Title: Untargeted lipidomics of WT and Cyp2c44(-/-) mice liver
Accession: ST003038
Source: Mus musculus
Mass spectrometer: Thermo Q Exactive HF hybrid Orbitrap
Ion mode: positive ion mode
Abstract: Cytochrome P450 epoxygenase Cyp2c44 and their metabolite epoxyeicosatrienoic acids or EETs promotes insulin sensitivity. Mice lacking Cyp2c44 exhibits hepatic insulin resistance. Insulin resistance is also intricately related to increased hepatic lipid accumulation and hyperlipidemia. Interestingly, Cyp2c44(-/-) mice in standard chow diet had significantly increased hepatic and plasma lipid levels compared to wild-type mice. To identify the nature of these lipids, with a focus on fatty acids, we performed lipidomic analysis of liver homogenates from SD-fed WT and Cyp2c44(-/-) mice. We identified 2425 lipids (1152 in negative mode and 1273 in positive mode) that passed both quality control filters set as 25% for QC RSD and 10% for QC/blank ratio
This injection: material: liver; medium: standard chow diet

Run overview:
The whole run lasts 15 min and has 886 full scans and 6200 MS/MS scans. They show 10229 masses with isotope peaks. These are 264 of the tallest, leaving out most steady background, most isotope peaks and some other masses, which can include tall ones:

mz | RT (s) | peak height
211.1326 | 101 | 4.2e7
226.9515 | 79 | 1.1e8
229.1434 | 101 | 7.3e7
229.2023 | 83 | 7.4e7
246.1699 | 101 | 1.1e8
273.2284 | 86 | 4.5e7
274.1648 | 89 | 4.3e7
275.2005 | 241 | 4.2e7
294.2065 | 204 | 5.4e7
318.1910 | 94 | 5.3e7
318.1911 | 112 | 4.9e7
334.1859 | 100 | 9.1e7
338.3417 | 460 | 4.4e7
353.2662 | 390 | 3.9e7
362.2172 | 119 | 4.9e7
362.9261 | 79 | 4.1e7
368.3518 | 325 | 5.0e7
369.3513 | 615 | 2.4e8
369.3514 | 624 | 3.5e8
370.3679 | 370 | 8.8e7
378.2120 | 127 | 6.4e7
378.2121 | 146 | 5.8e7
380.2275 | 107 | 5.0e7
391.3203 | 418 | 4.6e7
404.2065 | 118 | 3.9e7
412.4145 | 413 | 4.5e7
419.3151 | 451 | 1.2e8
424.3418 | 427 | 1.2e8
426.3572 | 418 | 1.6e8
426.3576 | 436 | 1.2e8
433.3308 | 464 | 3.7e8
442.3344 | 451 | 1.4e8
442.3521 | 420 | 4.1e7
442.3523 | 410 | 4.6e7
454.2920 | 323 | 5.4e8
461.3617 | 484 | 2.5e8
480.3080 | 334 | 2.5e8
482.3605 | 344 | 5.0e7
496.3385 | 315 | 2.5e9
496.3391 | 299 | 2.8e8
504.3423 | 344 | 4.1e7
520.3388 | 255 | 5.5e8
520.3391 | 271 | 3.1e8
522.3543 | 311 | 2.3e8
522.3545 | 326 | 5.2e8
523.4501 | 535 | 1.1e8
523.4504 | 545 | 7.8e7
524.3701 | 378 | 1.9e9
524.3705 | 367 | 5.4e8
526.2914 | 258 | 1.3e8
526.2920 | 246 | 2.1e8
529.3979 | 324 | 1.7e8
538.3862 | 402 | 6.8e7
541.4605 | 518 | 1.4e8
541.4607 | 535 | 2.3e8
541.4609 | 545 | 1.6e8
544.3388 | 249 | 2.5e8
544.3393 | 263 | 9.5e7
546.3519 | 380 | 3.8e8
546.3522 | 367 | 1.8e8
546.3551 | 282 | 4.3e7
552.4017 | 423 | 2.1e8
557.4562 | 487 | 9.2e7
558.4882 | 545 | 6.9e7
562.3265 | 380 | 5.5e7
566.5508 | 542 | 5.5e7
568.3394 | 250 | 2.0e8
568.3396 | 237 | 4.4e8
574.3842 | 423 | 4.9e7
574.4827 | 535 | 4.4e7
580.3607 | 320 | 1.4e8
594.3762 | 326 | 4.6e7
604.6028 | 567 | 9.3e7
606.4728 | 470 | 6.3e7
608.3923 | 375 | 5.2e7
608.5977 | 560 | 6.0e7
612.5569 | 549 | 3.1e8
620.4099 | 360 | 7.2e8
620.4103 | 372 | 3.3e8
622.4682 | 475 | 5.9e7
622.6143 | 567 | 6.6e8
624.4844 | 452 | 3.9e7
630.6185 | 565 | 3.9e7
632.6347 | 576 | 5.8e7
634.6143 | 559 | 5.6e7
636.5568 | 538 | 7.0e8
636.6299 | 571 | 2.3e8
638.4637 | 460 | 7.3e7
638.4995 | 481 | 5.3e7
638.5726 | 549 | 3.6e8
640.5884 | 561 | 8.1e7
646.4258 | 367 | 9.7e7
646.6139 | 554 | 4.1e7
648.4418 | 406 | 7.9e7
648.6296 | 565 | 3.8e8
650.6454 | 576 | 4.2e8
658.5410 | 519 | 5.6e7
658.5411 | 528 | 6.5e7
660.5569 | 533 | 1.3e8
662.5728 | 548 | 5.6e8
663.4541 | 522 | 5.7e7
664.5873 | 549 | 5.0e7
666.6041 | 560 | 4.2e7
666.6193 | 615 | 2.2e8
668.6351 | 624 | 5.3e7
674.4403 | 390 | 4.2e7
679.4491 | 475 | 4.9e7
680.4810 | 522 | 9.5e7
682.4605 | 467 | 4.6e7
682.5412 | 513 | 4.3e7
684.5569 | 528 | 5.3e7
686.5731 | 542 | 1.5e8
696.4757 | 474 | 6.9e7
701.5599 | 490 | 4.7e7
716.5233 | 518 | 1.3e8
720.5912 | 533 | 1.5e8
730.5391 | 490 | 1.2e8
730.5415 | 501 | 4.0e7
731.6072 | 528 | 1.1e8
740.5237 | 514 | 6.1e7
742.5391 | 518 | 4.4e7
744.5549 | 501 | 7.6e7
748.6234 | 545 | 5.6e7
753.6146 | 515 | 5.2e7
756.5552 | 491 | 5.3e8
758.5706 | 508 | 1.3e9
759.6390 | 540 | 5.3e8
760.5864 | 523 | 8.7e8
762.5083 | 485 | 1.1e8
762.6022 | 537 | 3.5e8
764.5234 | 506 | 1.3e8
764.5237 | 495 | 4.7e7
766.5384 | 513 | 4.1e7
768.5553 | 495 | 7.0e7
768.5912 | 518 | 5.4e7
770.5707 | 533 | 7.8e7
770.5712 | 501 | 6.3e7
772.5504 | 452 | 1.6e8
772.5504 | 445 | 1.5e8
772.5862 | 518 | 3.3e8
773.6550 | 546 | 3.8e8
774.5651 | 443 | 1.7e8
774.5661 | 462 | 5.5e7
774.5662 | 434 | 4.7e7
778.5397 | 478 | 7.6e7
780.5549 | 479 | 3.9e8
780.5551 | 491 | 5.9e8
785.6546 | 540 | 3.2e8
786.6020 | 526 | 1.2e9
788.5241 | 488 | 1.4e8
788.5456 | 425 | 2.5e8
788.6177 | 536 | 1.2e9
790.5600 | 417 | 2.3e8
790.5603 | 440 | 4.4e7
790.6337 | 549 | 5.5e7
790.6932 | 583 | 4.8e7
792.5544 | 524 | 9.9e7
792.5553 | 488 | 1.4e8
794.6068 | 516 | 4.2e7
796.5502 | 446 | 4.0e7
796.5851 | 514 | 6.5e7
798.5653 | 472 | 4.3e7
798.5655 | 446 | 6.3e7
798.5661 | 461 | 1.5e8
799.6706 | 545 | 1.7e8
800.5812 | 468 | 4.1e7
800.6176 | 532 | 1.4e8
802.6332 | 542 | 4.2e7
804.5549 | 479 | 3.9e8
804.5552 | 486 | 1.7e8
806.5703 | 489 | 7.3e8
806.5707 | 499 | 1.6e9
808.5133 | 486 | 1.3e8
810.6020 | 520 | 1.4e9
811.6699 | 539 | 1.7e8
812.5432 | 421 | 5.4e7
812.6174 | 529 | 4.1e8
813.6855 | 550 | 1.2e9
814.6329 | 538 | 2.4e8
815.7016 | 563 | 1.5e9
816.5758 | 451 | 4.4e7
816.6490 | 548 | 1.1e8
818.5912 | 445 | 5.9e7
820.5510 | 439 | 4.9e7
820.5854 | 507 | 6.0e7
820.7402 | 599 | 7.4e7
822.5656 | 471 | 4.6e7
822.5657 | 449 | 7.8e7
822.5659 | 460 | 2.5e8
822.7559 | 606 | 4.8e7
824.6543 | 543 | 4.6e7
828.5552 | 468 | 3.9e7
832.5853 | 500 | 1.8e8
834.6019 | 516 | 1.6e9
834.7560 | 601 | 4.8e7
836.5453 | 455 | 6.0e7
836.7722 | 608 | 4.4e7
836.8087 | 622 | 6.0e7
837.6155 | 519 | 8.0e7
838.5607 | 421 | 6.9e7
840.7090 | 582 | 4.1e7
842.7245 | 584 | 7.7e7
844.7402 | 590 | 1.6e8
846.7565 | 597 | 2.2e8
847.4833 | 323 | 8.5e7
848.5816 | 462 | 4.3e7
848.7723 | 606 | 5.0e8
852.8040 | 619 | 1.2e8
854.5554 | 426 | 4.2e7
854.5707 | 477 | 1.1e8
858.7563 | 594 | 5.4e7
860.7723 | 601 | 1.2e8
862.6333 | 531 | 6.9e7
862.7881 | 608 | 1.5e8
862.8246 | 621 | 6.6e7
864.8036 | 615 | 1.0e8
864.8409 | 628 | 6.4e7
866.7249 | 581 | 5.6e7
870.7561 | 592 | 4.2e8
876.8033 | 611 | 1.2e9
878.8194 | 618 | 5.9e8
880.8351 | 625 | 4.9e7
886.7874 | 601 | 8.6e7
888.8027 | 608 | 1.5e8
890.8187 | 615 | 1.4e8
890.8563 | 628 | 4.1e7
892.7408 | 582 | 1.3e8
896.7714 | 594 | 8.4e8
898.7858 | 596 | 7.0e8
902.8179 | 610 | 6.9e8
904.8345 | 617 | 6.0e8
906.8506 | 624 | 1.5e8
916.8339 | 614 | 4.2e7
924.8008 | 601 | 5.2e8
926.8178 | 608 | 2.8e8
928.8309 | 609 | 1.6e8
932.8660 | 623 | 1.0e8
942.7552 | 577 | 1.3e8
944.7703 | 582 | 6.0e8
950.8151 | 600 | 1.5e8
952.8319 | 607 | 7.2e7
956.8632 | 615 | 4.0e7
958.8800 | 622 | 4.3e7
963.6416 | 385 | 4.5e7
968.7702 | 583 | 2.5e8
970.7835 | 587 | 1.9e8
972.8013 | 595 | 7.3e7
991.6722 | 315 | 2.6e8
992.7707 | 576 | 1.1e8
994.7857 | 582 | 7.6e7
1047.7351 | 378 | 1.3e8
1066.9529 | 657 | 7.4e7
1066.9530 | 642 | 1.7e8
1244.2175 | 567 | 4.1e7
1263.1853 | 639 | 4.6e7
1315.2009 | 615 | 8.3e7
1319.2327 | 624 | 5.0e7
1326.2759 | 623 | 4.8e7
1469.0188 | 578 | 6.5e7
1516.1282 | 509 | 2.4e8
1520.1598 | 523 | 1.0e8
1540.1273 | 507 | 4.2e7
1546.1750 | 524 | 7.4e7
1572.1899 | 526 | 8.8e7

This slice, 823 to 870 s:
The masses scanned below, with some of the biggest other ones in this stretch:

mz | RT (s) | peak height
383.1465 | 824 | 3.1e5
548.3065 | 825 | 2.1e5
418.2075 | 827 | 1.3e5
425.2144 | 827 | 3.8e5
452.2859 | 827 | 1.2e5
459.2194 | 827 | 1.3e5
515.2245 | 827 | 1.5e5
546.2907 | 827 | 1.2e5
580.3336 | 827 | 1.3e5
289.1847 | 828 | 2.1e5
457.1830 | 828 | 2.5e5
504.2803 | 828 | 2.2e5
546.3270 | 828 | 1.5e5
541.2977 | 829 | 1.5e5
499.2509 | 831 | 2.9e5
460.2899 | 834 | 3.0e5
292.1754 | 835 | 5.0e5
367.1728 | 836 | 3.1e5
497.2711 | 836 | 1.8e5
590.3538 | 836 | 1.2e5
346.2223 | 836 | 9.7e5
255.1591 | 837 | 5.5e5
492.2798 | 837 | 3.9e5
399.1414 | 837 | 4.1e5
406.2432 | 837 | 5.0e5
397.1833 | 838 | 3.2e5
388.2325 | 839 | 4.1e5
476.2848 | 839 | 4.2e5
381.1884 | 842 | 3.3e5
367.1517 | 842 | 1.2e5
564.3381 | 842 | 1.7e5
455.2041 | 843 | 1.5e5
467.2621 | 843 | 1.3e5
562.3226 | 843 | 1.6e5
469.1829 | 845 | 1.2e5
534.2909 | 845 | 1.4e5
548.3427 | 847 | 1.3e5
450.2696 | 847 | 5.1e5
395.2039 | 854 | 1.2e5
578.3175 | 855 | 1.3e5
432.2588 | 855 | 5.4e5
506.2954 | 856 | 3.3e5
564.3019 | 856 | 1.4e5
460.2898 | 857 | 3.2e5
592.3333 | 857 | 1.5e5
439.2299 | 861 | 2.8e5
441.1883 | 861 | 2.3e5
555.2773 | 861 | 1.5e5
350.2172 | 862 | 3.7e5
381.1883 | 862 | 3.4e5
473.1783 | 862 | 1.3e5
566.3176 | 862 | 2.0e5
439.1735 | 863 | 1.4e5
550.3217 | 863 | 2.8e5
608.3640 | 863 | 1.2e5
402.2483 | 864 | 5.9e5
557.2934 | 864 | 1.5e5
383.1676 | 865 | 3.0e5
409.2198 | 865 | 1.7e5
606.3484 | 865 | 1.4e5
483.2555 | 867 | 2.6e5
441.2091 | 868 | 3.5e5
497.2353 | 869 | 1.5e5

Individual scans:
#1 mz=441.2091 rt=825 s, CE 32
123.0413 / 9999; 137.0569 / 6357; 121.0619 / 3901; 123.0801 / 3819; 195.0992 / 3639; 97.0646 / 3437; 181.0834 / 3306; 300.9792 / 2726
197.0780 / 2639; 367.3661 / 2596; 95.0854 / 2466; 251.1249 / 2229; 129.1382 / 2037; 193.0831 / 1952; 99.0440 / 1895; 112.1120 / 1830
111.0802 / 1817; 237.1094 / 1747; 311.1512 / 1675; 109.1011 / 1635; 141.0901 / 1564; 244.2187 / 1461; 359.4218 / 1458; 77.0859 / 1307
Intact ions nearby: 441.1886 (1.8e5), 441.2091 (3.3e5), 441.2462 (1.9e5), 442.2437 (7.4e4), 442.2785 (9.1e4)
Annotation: Ion formula probably C20H34NaO9+. This ion alone may not settle the call. The spectrum may be mixed.
Annotated peaks:
- 251.1249 C12H20NaO4+
- 244.2187 C18H28+•
- 237.1094 C11H18NaO4+
- 197.0780 C8H14NaO4+
- 195.0992 C9H16NaO3+
- 193.0831 C9H14NaO3+
- 181.0834 C8H14NaO3+
- 141.0901 C8H13O2+
- 137.0569 C6H10NaO2+
- 123.0413 C5H8NaO2+
- 121.0619 C6H10NaO+
- 111.0802 C7H11O+
- 109.1011 C8H13+
- 99.0440 C5H7O2+
- 97.0646 C6H9O+
- 95.0854 C7H11+

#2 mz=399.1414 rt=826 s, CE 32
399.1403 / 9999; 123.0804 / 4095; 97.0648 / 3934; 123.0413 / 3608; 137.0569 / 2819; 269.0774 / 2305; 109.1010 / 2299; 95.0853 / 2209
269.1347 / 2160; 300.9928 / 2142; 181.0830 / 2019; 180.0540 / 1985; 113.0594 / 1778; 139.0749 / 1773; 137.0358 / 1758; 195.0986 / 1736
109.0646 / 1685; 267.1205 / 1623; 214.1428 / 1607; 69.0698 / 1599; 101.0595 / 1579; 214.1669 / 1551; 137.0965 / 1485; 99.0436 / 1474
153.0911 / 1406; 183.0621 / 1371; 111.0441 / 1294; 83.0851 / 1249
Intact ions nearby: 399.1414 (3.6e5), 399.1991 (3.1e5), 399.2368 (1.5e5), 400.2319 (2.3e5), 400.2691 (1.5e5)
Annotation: Ion formula probably C20H24NaO7+. The spectrum may be mixed.
Annotated peaks:
- 399.1403 C20H24NaO7+ precursor
- 269.0774 C14H14NaO4+
- 195.0986 C9H16NaO3+
- 183.0621 C7H12NaO4+
- 181.0830 C8H14NaO3+
- 180.0540 C11H9NaO+•
- 153.0911 C9H13O2+
- 139.0749 C8H11O2+
- 137.0965 C9H13O+
- 137.0569 C6H10NaO2+
- 123.0413 C5H8NaO2+
- 113.0594 C6H9O2+
- 111.0441 C6H7O2+
- 109.1010 C8H13+
- 109.0646 C7H9O+
- 101.0595 C5H9O2+
- 99.0436 C5H7O2+
- 97.0648 C6H9O+
- 95.0853 C7H11+
- 83.0851 C6H11+
- 69.0698 C5H9+

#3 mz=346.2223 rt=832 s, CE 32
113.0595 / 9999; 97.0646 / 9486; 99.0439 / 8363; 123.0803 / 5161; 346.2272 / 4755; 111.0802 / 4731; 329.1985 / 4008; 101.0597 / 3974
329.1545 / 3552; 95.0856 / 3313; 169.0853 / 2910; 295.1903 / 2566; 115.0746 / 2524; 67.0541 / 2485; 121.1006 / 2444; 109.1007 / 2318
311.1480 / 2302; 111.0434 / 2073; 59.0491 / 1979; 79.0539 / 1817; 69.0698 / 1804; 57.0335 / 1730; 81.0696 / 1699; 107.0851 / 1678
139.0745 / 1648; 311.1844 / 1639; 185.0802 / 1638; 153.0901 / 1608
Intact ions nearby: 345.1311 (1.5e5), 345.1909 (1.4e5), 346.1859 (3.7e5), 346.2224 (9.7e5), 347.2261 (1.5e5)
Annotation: Ion C17H32NO6+, likely [M+NH4]+ of C17H28O6; structure open.
Annotated peaks:
- 311.1844 C17H27O5+ loss of H2O + NH3
- 185.0802 C9H13O4+
- 169.0853 C9H13O3+
- 153.0901 C9H13O2+
- 139.0745 C8H11O2+
- 115.0746 C6H11O2+
- 113.0595 C6H9O2+
- 111.0802 C7H11O+
- 111.0434 C6H7O2+
- 109.1007 C8H13+
- 107.0851 C8H11+
- 101.0597 C5H9O2+
- 99.0439 C5H7O2+
- 97.0646 C6H9O+
- 95.0856 C7H11+
- 81.0696 C6H9+
- 79.0539 C6H7+
- 69.0698 C5H9+
- 67.0541 C5H7+
- 59.0491 C3H7O+
- 57.0335 C3H5O+

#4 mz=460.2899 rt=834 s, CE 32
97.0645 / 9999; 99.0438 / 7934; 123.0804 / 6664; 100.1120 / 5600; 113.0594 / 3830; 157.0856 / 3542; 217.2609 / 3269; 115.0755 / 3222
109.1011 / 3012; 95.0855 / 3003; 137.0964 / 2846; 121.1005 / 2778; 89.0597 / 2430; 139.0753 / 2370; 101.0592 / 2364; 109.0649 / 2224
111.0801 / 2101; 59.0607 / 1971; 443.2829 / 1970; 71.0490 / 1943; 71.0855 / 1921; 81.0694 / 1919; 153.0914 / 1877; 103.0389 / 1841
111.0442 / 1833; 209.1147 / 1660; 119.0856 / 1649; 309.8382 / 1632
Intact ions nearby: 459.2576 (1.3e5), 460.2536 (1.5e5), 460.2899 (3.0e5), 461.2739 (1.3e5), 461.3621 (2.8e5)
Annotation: Ion formula probably C23H42NO8+.
Annotated peaks:
- 157.0856 C8H13O3+
- 153.0914 C9H13O2+
- 139.0753 C8H11O2+
- 137.0964 C9H13O+
- 119.0856 C9H11+
- 115.0755 C6H11O2+
- 113.0594 C6H9O2+
- 111.0801 C7H11O+
- 111.0442 C6H7O2+
- 109.1011 C8H13+
- 109.0649 C7H9O+
- 103.0389 C4H7O3+
- 101.0592 C5H9O2+
- 99.0438 C5H7O2+
- 97.0645 C6H9O+
- 95.0855 C7H11+
- 89.0597 C4H9O2+
- 81.0694 C6H9+
- 71.0855 C5H11+
- 71.0490 C4H7O+

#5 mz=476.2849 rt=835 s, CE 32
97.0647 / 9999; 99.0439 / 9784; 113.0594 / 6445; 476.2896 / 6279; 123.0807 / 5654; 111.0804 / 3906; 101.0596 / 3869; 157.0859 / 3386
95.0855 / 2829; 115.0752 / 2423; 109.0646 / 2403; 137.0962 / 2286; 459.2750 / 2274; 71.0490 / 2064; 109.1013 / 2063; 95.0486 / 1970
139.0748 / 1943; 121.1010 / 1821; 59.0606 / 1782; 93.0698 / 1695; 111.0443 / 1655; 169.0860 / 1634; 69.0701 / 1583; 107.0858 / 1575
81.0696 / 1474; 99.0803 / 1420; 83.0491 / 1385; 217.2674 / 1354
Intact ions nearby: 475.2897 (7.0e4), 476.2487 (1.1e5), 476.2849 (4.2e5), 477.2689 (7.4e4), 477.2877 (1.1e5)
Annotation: Formula candidates: C23H42NO9+, score 0.57. If C23H42NO9+: fragment formulas: 169.0860 C9H13O3+, 157.0859 C8H13O3+, 139.0748 C8H11O2+, 137.0962 C9H13O+, 115.0752 C6H11O2+, 113.0594 C6H9O2+, 111.0804 C7H11O+, 111.0443 C6H7O2+, 109.1013 C8H13+, 109.0646 C7H9O+, 107.0858 C8H11+, 101.0596 C5H9O2+, 99.0803 C6H11O+, 99.0439 C5H7O2+, 97.0647 C6H9O+, 95.0855 C7H11+, 95.0486 C6H7O+, 93.0698 C7H9+, 83.0491 C5H7O+, 81.0696 C6H9+, 71.0490 C4H7O+, 69.0701 C5H9+.

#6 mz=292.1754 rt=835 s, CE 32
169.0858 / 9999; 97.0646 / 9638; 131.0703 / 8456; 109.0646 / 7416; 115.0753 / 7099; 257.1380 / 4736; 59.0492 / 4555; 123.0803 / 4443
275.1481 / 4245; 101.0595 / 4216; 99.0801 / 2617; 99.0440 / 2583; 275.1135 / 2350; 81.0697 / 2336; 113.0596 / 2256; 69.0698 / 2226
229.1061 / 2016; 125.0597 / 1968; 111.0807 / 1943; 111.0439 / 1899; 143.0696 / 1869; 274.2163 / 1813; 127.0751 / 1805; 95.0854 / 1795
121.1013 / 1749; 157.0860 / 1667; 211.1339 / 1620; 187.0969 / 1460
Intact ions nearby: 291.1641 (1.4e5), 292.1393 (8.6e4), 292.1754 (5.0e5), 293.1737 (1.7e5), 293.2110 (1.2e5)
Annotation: Ion C13H26NO6+, likely [M+NH4]+ of C13H22O6; structure open.
Annotated peaks:
- 275.1481 C13H23O6+ loss of NH3
- 257.1380 C13H21O5+ loss of H2O + NH3
- 229.1061 C11H17O5+
- 211.1339 C12H19O3+
- 187.0969 C9H15O4+
- 157.0860 C8H13O3+
- 143.0696 C7H11O3+
- 131.0703 C6H11O3+
- 127.0751 C7H11O2+
- 125.0597 C7H9O2+
- 115.0753 C6H11O2+
- 113.0596 C6H9O2+
- 111.0807 C7H11O+
- 111.0439 C6H7O2+
- 109.0646 C7H9O+
- 101.0595 C5H9O2+
- 99.0801 C6H11O+
- 99.0440 C5H7O2+
- 97.0646 C6H9O+
- 95.0854 C7H11+
- 81.0697 C6H9+
- 69.0698 C5H9+
- 59.0492 C3H7O+

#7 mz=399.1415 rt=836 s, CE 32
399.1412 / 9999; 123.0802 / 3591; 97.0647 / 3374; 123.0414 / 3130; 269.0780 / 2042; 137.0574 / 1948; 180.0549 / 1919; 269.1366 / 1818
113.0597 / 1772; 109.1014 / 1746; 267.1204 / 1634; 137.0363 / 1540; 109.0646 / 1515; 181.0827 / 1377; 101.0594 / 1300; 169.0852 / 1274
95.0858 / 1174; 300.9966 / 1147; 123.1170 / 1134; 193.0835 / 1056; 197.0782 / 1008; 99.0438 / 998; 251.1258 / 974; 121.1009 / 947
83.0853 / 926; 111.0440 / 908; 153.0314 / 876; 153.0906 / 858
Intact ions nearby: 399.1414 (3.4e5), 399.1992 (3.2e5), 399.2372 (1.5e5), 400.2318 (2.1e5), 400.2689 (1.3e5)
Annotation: Ion formula probably C17H28KO8+. This ion alone may not settle the call. The spectrum may be mixed.
Annotated peaks:
- 399.1412 C17H28KO8+ precursor
- 269.1366 C14H21O5+
- 269.0780 C11H18KO5+
- 251.1258 C14H19O4+
- 169.0852 C9H13O3+
- 153.0906 C9H13O2+
- 153.0314 C6H10KO2+
- 137.0363 C6H10KO+
- 113.0597 C6H9O2+
- 111.0440 C6H7O2+
- 109.1014 C8H13+
- 109.0646 C7H9O+
- 101.0594 C5H9O2+
- 99.0438 C5H7O2+
- 97.0647 C6H9O+
- 95.0858 C7H11+
- 83.0853 C6H11+

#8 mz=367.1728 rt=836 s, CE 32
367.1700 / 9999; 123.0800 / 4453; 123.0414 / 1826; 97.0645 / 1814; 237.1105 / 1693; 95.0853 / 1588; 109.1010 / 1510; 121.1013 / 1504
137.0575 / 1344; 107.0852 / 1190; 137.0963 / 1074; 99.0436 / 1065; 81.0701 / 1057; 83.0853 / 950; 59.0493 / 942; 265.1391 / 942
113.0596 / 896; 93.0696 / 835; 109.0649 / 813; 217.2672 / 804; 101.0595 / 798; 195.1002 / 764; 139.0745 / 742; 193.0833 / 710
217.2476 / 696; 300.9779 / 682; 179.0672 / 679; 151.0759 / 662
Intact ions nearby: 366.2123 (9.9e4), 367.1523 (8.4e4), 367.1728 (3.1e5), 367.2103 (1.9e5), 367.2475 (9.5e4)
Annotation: Ion C17H28NaO7+, likely [M+Na]+ of C17H28O7; structure open. This ion alone may not settle the call. The spectrum may be mixed.
Annotated peaks:
- 367.1700 C17H28NaO7+ precursor
- 265.1391 C13H22NaO4+
- 195.1002 C11H15O3+
- 193.0833 C9H14NaO3+
- 179.0672 C8H12NaO3+
- 151.0759 C9H11O2+
- 139.0745 C8H11O2+
- 137.0963 C9H13O+
- 137.0575 C6H10NaO2+
- 123.0414 C5H8NaO2+
- 113.0596 C6H9O2+
- 109.1010 C8H13+
- 109.0649 C7H9O+
- 107.0852 C8H11+
- 101.0595 C5H9O2+
- 99.0436 C5H7O2+
- 97.0645 C6H9O+
- 95.0853 C7H11+
- 93.0696 C7H9+
- 83.0853 C6H11+
- 81.0701 C6H9+
- 59.0493 C3H7O+

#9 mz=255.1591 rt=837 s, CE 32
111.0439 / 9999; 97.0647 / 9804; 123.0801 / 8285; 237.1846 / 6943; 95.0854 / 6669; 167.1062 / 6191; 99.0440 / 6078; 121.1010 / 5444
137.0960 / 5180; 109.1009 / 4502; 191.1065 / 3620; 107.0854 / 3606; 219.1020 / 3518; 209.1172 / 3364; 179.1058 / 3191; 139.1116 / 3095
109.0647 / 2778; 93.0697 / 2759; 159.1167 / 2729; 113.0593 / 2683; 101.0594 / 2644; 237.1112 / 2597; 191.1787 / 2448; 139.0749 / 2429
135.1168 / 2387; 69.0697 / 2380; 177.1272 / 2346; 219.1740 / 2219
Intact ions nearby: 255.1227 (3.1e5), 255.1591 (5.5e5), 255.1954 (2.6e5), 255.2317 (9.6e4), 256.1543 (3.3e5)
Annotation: Ion C14H23O4+, likely [M+H]+ of C14H22O4; structure open. The spectrum may be mixed.
Annotated peaks:
- 209.1172 C12H17O3+ loss of C2H6O
- 191.1065 C12H15O2+
- 179.1058 C11H15O2+ loss of C3H8O2
- 177.1272 C12H17O+ loss of C2H6O3
- 167.1062 C10H15O2+ loss of C4H8O2
- 159.1167 C12H15+
- 139.1116 C9H15O+
- 139.0749 C8H11O2+
- 137.0960 C9H13O+
- 135.1168 C10H15+
- 113.0593 C6H9O2+
- 111.0439 C6H7O2+
- 109.1009 C8H13+
- 109.0647 C7H9O+
- 107.0854 C8H11+
- 101.0594 C5H9O2+
- 99.0440 C5H7O2+
- 97.0647 C6H9O+
- 95.0854 C7H11+
- 93.0697 C7H9+
- 69.0697 C5H9+

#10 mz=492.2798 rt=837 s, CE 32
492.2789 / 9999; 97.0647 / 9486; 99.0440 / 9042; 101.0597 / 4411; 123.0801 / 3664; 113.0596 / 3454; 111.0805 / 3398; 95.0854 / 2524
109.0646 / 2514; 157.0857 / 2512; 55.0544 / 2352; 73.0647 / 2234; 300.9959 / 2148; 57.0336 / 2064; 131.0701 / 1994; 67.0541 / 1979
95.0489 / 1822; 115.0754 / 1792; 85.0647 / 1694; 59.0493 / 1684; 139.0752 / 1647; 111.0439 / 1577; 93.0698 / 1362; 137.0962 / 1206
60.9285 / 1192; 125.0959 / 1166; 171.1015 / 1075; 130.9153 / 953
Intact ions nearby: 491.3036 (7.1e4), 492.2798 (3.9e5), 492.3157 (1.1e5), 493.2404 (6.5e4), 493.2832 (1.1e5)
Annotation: Ion formula probably C23H42NO10+. A better scan would help confirm this.
Annotated peaks:
- 492.2789 C23H42NO10+ precursor
- 171.1015 C9H15O3+
- 157.0857 C8H13O3+
- 139.0752 C8H11O2+
- 137.0962 C9H13O+
- 131.0701 C6H11O3+
- 125.0959 C8H13O+
- 115.0754 C6H11O2+
- 113.0596 C6H9O2+
- 111.0805 C7H11O+
- 111.0439 C6H7O2+
- 109.0646 C7H9O+
- 101.0597 C5H9O2+
- 99.0440 C5H7O2+
- 97.0647 C6H9O+
- 95.0854 C7H11+
- 95.0489 C6H7O+
- 93.0698 C7H9+
- 85.0647 C5H9O+
- 73.0647 C4H9O+
- 67.0541 C5H7+
- 59.0493 C3H7O+
- 57.0336 C3H5O+
- 55.0544 C4H7+

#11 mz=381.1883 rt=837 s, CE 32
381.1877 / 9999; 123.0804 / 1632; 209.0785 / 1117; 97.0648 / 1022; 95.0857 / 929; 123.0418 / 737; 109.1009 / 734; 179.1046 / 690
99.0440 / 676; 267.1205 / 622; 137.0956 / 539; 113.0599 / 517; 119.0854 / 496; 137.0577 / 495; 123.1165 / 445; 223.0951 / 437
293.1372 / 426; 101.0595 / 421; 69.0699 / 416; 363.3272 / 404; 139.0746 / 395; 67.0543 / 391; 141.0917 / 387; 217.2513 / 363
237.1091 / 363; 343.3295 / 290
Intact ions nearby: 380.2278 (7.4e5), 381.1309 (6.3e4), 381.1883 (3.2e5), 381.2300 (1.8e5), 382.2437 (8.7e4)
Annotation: Ion C18H30NaO7+, likely [M+Na]+ of C18H30O7; structure open. The spectrum may be mixed.
Annotated peaks:
- 381.1877 C18H30NaO7+ precursor
- 237.1091 C11H18NaO4+
- 209.0785 C9H14NaO4+
- 179.1046 C9H16NaO2+
- 141.0917 C8H13O2+
- 139.0746 C8H11O2+
- 137.0956 C9H13O+
- 137.0577 C6H10NaO2+
- 123.0418 C5H8NaO2+
- 119.0854 C9H11+
- 113.0599 C6H9O2+
- 109.1009 C8H13+
- 101.0595 C5H9O2+
- 99.0440 C5H7O2+
- 97.0648 C6H9O+
- 95.0857 C7H11+
- 69.0699 C5H9+
- 67.0543 C5H7+

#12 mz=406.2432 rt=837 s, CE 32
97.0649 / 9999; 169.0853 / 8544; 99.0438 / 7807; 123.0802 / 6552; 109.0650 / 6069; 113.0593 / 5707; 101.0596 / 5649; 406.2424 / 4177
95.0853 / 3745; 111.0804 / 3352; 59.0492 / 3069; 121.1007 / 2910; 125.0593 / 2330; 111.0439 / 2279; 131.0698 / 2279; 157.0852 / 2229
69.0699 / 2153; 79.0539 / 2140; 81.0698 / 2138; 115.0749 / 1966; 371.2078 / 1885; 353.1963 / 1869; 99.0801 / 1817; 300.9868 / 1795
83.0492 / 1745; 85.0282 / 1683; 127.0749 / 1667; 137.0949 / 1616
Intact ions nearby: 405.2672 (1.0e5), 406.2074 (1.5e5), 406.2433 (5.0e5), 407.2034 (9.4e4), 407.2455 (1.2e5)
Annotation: Ion C19H36NO8+, likely [M+NH4]+ of C19H32O8; structure open.
Annotated peaks:
- 406.2424 C19H36NO8+ precursor
- 371.2078 C19H31O7+ loss of H2O + NH3
- 353.1963 C19H29O6+ loss of 2 H2O + NH3
- 169.0853 C9H13O3+
- 157.0852 C8H13O3+
- 137.0949 C9H13O+
- 131.0698 C6H11O3+
- 127.0749 C7H11O2+
- 125.0593 C7H9O2+
- 115.0749 C6H11O2+
- 113.0593 C6H9O2+
- 111.0804 C7H11O+
- 111.0439 C6H7O2+
- 109.0650 C7H9O+
- 101.0596 C5H9O2+
- 99.0801 C6H11O+
- 99.0438 C5H7O2+
- 97.0649 C6H9O+
- 95.0853 C7H11+
- 85.0282 C4H5O2+
- 83.0492 C5H7O+
- 81.0698 C6H9+
- 79.0539 C6H7+
- 69.0699 C5H9+
- 59.0492 C3H7O+

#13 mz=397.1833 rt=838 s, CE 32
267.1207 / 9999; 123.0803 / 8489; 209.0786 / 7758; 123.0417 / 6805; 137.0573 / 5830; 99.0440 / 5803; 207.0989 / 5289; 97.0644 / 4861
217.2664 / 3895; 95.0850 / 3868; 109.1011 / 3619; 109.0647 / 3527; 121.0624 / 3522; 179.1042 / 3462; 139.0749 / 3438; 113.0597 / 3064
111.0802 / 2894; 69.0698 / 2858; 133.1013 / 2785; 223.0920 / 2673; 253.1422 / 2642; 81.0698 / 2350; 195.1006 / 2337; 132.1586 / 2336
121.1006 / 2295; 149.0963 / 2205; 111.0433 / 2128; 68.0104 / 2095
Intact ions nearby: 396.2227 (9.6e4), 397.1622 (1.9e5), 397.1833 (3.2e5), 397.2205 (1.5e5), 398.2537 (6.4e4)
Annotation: Ion C18H30NaO8+, likely [M+Na]+ of C18H30O8; structure open. This ion alone may not settle the call. The spectrum may be mixed.
Annotated peaks:
- 209.0786 C9H14NaO4+
- 207.0989 C10H16NaO3+
- 195.1006 C11H15O3+
- 179.1042 C9H16NaO2+
- 149.0963 C10H13O+
- 139.0749 C8H11O2+
- 137.0573 C6H10NaO2+
- 133.1013 C10H13+
- 123.0417 C5H8NaO2+
- 121.0624 C6H10NaO+
- 113.0597 C6H9O2+
- 111.0802 C7H11O+
- 111.0433 C6H7O2+
- 109.1011 C8H13+
- 109.0647 C7H9O+
- 99.0440 C5H7O2+
- 97.0644 C6H9O+
- 95.0850 C7H11+
- 81.0698 C6H9+
- 69.0698 C5H9+

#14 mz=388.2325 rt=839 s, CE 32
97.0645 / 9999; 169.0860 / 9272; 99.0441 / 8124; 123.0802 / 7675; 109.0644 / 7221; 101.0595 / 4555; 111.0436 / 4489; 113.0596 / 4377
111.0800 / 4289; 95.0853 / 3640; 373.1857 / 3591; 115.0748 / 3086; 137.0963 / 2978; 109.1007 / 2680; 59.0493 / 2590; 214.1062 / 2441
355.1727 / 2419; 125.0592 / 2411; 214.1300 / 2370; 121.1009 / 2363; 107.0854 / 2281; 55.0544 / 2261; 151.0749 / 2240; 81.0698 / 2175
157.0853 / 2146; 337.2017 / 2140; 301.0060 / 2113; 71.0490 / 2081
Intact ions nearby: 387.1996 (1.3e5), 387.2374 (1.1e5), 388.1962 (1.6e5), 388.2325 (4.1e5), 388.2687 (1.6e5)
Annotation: Ion formula probably C19H34NO7+. This ion alone may not settle the call.
Annotated peaks:
- 214.1062 C10H16NO4+
- 169.0860 C9H13O3+
- 157.0853 C8H13O3+
- 151.0749 C9H11O2+
- 137.0963 C9H13O+
- 125.0592 C7H9O2+
- 115.0748 C6H11O2+
- 113.0596 C6H9O2+
- 111.0800 C7H11O+
- 111.0436 C6H7O2+
- 109.1007 C8H13+
- 109.0644 C7H9O+
- 107.0854 C8H11+
- 101.0595 C5H9O2+
- 99.0441 C5H7O2+
- 97.0645 C6H9O+
- 95.0853 C7H11+
- 81.0698 C6H9+
- 71.0490 C4H7O+
- 59.0493 C3H7O+
- 55.0544 C4H7+

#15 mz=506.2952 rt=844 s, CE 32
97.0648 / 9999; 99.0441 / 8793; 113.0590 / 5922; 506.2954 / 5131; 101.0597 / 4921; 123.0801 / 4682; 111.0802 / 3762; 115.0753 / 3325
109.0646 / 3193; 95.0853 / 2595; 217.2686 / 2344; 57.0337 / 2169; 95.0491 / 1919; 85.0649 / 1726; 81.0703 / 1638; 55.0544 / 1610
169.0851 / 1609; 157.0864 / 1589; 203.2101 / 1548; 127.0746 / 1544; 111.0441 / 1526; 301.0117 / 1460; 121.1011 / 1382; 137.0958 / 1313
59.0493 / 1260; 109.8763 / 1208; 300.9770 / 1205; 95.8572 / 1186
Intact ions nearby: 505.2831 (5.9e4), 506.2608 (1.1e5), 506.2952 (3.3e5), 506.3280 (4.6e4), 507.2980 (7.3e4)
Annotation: Formula candidates: C24H44NO10+, score 0.53. If C24H44NO10+: fragments: 169.0851 C9H13O3+, 157.0864 C8H13O3+, 137.0958 C9H13O+, 127.0746 C7H11O2+, 115.0753 C6H11O2+, 113.0590 C6H9O2+, 111.0802 C7H11O+, 111.0441 C6H7O2+, 109.0646 C7H9O+, 101.0597 C5H9O2+, 99.0441 C5H7O2+, 97.0648 C6H9O+, 95.0853 C7H11+, 95.0491 C6H7O+, 85.0649 C5H9O+, 81.0703 C6H9+, 59.0493 C3H7O+, 57.0337 C3H5O+, 55.0544 C4H7+.

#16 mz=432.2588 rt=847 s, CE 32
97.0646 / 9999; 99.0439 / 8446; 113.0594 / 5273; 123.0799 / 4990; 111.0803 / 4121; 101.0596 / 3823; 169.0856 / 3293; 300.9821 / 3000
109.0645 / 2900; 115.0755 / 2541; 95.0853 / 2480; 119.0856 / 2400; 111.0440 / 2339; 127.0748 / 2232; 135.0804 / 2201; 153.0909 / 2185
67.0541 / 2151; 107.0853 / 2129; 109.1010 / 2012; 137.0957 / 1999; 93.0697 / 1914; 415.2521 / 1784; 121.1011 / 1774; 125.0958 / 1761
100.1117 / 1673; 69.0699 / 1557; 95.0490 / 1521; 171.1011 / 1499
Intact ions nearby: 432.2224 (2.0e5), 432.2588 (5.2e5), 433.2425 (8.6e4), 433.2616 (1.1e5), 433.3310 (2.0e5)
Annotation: Formula candidates: C21H38NO8+, score 0.57. If C21H38NO8+: fragment formulas: 171.1011 C9H15O3+, 169.0856 C9H13O3+, 153.0909 C9H13O2+, 137.0957 C9H13O+, 135.0804 C9H11O+, 127.0748 C7H11O2+, 125.0958 C8H13O+, 119.0856 C9H11+, 115.0755 C6H11O2+, 113.0594 C6H9O2+, 111.0803 C7H11O+, 111.0440 C6H7O2+, 109.1010 C8H13+, 109.0645 C7H9O+, 107.0853 C8H11+, 101.0596 C5H9O2+, 99.0439 C5H7O2+, 97.0646 C6H9O+, 95.0853 C7H11+, 95.0490 C6H7O+, 93.0697 C7H9+, 69.0699 C5H9+, 67.0541 C5H7+.

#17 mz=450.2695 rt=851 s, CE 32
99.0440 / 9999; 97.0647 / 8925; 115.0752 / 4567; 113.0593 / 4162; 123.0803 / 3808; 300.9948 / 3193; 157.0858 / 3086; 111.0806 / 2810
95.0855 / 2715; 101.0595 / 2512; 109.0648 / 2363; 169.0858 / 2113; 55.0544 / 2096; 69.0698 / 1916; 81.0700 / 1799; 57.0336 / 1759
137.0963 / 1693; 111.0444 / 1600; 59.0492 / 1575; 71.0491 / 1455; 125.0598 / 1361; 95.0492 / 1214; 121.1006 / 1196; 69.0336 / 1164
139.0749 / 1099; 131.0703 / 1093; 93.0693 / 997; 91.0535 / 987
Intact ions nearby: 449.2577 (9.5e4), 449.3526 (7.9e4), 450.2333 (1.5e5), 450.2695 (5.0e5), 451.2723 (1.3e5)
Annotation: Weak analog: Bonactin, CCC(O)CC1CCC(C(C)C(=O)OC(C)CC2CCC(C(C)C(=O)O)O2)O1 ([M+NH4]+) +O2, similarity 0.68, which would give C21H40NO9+. Formula candidates: C21H40NO9+, score 0.53. If C21H40NO9+: peaks explained: 169.0858 C9H13O3+, 157.0858 C8H13O3+, 139.0749 C8H11O2+, 137.0963 C9H13O+, 131.0703 C6H11O3+, 125.0598 C7H9O2+, 115.0752 C6H11O2+, 113.0593 C6H9O2+, 111.0806 C7H11O+, 111.0444 C6H7O2+, 109.0648 C7H9O+, 101.0595 C5H9O2+, 99.0440 C5H7O2+, 97.0647 C6H9O+, 95.0855 C7H11+, 95.0492 C6H7O+, 93.0693 C7H9+, 91.0535 C7H7+, 81.0700 C6H9+, 71.0491 C4H7O+, 69.0698 C5H9+, 69.0336 C4H5O+, 59.0492 C3H7O+, 57.0336 C3H5O+, 55.0544 C4H7+.

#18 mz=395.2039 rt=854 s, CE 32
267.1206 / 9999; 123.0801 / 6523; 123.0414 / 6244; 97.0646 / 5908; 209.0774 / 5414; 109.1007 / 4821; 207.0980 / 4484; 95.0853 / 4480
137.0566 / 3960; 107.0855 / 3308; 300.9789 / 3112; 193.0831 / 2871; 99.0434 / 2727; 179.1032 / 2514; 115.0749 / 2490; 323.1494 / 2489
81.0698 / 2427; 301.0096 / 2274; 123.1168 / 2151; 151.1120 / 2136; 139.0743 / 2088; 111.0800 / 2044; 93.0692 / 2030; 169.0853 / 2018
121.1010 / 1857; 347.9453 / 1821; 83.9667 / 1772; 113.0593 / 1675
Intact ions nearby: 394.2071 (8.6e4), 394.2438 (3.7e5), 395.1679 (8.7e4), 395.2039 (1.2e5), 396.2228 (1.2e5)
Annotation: Ion C19H32NaO7+, likely [M+Na]+ of C19H32O7; structure open. The spectrum may be mixed.
Annotated peaks:
- 209.0774 C9H14NaO4+
- 207.0980 C10H16NaO3+
- 193.0831 C9H14NaO3+
- 179.1032 C9H16NaO2+
- 169.0853 C9H13O3+
- 151.1120 C10H15O+
- 139.0743 C8H11O2+
- 137.0566 C6H10NaO2+
- 123.0414 C5H8NaO2+
- 115.0749 C6H11O2+
- 113.0593 C6H9O2+
- 111.0800 C7H11O+
- 109.1007 C8H13+
- 107.0855 C8H11+
- 99.0434 C5H7O2+
- 97.0646 C6H9O+
- 95.0853 C7H11+
- 93.0692 C7H9+
- 81.0698 C6H9+

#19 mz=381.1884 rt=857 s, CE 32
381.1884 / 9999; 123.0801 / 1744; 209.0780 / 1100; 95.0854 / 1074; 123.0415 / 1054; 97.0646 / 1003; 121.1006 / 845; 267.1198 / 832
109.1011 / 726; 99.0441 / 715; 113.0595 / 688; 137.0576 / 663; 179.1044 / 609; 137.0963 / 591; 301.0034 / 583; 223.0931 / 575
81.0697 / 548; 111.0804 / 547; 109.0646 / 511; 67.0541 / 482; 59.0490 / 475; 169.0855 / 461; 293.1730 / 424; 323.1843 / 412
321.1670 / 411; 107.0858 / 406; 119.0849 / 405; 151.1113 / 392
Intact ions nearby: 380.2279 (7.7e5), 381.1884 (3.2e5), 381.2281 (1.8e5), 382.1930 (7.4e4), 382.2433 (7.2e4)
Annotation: Ion C18H30NaO7+, likely [M+Na]+ of C18H30O7; structure open. The spectrum may be mixed.
Annotated peaks:
- 381.1884 C18H30NaO7+ precursor
- 321.1670 C16H26NaO5+ loss of C2H4O2
- 267.1198 C12H20NaO5+
- 223.0931 C10H16NaO4+
- 209.0780 C9H14NaO4+
- 179.1044 C9H16NaO2+
- 169.0855 C9H13O3+
- 151.1113 C10H15O+
- 137.0963 C9H13O+
- 137.0576 C6H10NaO2+
- 123.0415 C5H8NaO2+
- 119.0849 C9H11+
- 113.0595 C6H9O2+
- 111.0804 C7H11O+
- 109.1011 C8H13+
- 109.0646 C7H9O+
- 107.0858 C8H11+
- 99.0441 C5H7O2+
- 97.0646 C6H9O+
- 95.0854 C7H11+
- 81.0697 C6H9+
- 67.0541 C5H7+
- 59.0490 C3H7O+

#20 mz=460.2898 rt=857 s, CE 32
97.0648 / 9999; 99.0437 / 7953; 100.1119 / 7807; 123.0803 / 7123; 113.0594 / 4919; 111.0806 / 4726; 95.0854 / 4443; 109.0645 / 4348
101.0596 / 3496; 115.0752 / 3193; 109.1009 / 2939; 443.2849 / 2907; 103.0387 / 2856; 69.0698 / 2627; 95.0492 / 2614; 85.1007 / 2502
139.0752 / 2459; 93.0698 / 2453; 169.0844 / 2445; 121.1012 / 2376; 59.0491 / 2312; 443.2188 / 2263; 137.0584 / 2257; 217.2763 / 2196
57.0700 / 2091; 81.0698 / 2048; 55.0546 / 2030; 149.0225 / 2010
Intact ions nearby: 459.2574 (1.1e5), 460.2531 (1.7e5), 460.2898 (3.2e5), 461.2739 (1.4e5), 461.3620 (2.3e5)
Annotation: Ion formula probably C23H42NO8+.
Annotated peaks:
- 443.2849 C23H41NO7+•
- 149.0225 C8H5O3+
- 139.0752 C8H11O2+
- 115.0752 C6H11O2+
- 113.0594 C6H9O2+
- 111.0806 C7H11O+
- 109.1009 C8H13+
- 109.0645 C7H9O+
- 103.0387 C4H7O3+
- 101.0596 C5H9O2+
- 99.0437 C5H7O2+
- 97.0648 C6H9O+
- 95.0854 C7H11+
- 95.0492 C6H7O+
- 93.0698 C7H9+
- 85.1007 C6H13+
- 81.0698 C6H9+
- 69.0698 C5H9+
- 59.0491 C3H7O+
- 57.0700 C4H9+
- 55.0546 C4H7+

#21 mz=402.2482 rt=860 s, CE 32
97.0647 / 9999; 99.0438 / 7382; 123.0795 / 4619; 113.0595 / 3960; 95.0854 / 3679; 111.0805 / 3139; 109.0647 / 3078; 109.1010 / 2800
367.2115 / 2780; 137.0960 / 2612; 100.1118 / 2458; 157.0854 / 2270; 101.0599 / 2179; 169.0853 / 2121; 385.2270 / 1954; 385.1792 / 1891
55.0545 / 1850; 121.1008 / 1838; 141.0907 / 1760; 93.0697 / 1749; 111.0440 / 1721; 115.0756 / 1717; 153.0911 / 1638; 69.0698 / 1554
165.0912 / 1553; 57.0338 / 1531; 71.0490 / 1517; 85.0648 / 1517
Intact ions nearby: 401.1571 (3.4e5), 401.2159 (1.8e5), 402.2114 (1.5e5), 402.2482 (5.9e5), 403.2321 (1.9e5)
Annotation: Ion formula probably C20H36NO7+.
Annotated peaks:
- 367.2115 C20H31O6+ loss of H2O + NH3
- 169.0853 C9H13O3+
- 165.0912 C10H13O2+
- 157.0854 C8H13O3+
- 153.0911 C9H13O2+
- 141.0907 C8H13O2+
- 137.0960 C9H13O+
- 115.0756 C6H11O2+
- 113.0595 C6H9O2+
- 111.0805 C7H11O+
- 111.0440 C6H7O2+
- 109.1010 C8H13+
- 109.0647 C7H9O+
- 101.0599 C5H9O2+
- 99.0438 C5H7O2+
- 97.0647 C6H9O+
- 95.0854 C7H11+
- 93.0697 C7H9+
- 85.0648 C5H9O+
- 71.0490 C4H7O+
- 69.0698 C5H9+
- 57.0338 C3H5O+
- 55.0545 C4H7+

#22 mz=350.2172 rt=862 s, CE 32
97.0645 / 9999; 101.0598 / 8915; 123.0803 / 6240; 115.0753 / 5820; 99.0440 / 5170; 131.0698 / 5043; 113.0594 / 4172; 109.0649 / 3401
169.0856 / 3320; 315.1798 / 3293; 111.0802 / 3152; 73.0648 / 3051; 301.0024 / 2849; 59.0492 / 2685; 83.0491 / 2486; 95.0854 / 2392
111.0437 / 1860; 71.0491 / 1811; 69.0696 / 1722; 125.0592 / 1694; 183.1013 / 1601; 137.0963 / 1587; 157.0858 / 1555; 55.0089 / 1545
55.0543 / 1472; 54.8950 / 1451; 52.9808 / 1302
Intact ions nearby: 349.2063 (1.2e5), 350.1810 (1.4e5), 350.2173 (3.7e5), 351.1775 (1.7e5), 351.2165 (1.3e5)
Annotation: Ion C16H32NO7+, likely [M+NH4]+ of C16H28O7; structure open.
Annotated peaks:
- 315.1798 C16H27O6+ loss of H2O + NH3
- 183.1013 C10H15O3+
- 169.0856 C9H13O3+
- 157.0858 C8H13O3+
- 137.0963 C9H13O+
- 131.0698 C6H11O3+
- 125.0592 C7H9O2+
- 115.0753 C6H11O2+
- 113.0594 C6H9O2+
- 111.0802 C7H11O+
- 111.0437 C6H7O2+
- 109.0649 C7H9O+
- 101.0598 C5H9O2+
- 99.0440 C5H7O2+
- 97.0645 C6H9O+
- 95.0854 C7H11+
- 83.0491 C5H7O+
- 73.0648 C4H9O+
- 71.0491 C4H7O+
- 69.0696 C5H9+
- 59.0492 C3H7O+
- 55.0543 C4H7+

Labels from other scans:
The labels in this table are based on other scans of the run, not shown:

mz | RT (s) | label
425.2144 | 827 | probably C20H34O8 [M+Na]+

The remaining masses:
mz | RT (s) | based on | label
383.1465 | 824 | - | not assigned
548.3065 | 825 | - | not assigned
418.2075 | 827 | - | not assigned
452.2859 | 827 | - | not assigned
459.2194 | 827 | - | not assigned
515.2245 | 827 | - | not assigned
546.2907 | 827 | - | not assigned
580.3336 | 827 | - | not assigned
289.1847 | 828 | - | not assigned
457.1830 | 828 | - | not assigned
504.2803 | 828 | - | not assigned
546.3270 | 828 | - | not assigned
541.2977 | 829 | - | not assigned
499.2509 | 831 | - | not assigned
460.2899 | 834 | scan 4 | tentatively C23H42NO8+
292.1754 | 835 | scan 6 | probably C13H22O6 [M+NH4]+
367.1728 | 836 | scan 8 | probably C17H28O7 [M+Na]+ (the spectrum may be mixed)
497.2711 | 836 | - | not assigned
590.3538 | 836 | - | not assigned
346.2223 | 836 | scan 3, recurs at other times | probably C17H28O6 [M+NH4]+ (perhaps background, or a peak's tail)
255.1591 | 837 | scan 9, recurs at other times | probably C14H22O4 [M+H]+ (the spectrum may be mixed) (perhaps background, or a peak's tail)
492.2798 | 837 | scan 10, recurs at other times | tentatively C23H42NO10+ (perhaps background, or a peak's tail)
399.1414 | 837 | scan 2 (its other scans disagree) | tentatively C20H24NaO7+ (the spectrum may be mixed)
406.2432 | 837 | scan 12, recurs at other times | probably C19H32O8 [M+NH4]+ (perhaps background, or a peak's tail)
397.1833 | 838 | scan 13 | probably C18H30O8 [M+Na]+ (the spectrum may be mixed)
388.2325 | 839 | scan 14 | tentatively C19H34NO7+
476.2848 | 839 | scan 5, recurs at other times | not assigned (perhaps background, or a peak's tail)
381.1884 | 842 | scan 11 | probably C18H30O7 [M+Na]+ (the spectrum may be mixed)
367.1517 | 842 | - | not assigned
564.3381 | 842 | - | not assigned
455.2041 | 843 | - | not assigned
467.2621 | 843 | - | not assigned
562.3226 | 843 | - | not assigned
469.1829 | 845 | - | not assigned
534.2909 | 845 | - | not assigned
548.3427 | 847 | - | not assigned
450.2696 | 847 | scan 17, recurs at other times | not assigned (perhaps background, or a peak's tail)
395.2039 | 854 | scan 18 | probably C19H32O7 [M+Na]+ (the spectrum may be mixed)
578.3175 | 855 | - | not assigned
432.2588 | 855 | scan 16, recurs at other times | not assigned (perhaps background, or a peak's tail)
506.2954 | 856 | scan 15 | not assigned
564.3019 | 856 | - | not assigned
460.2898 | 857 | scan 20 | tentatively C23H42NO8+
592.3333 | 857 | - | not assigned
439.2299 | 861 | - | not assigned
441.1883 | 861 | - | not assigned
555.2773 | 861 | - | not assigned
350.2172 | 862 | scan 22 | probably C16H28O7 [M+NH4]+
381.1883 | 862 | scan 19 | probably C18H30O7 [M+Na]+ (the spectrum may be mixed)
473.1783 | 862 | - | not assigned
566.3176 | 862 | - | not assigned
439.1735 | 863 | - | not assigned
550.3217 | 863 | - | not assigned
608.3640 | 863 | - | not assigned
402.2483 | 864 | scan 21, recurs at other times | tentatively C20H36NO7+ (perhaps background, or a peak's tail)
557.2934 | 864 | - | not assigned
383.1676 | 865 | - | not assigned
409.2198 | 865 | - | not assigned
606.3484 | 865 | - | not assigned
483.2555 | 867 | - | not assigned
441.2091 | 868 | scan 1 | tentatively C20H34NaO9+ (the spectrum may be mixed)
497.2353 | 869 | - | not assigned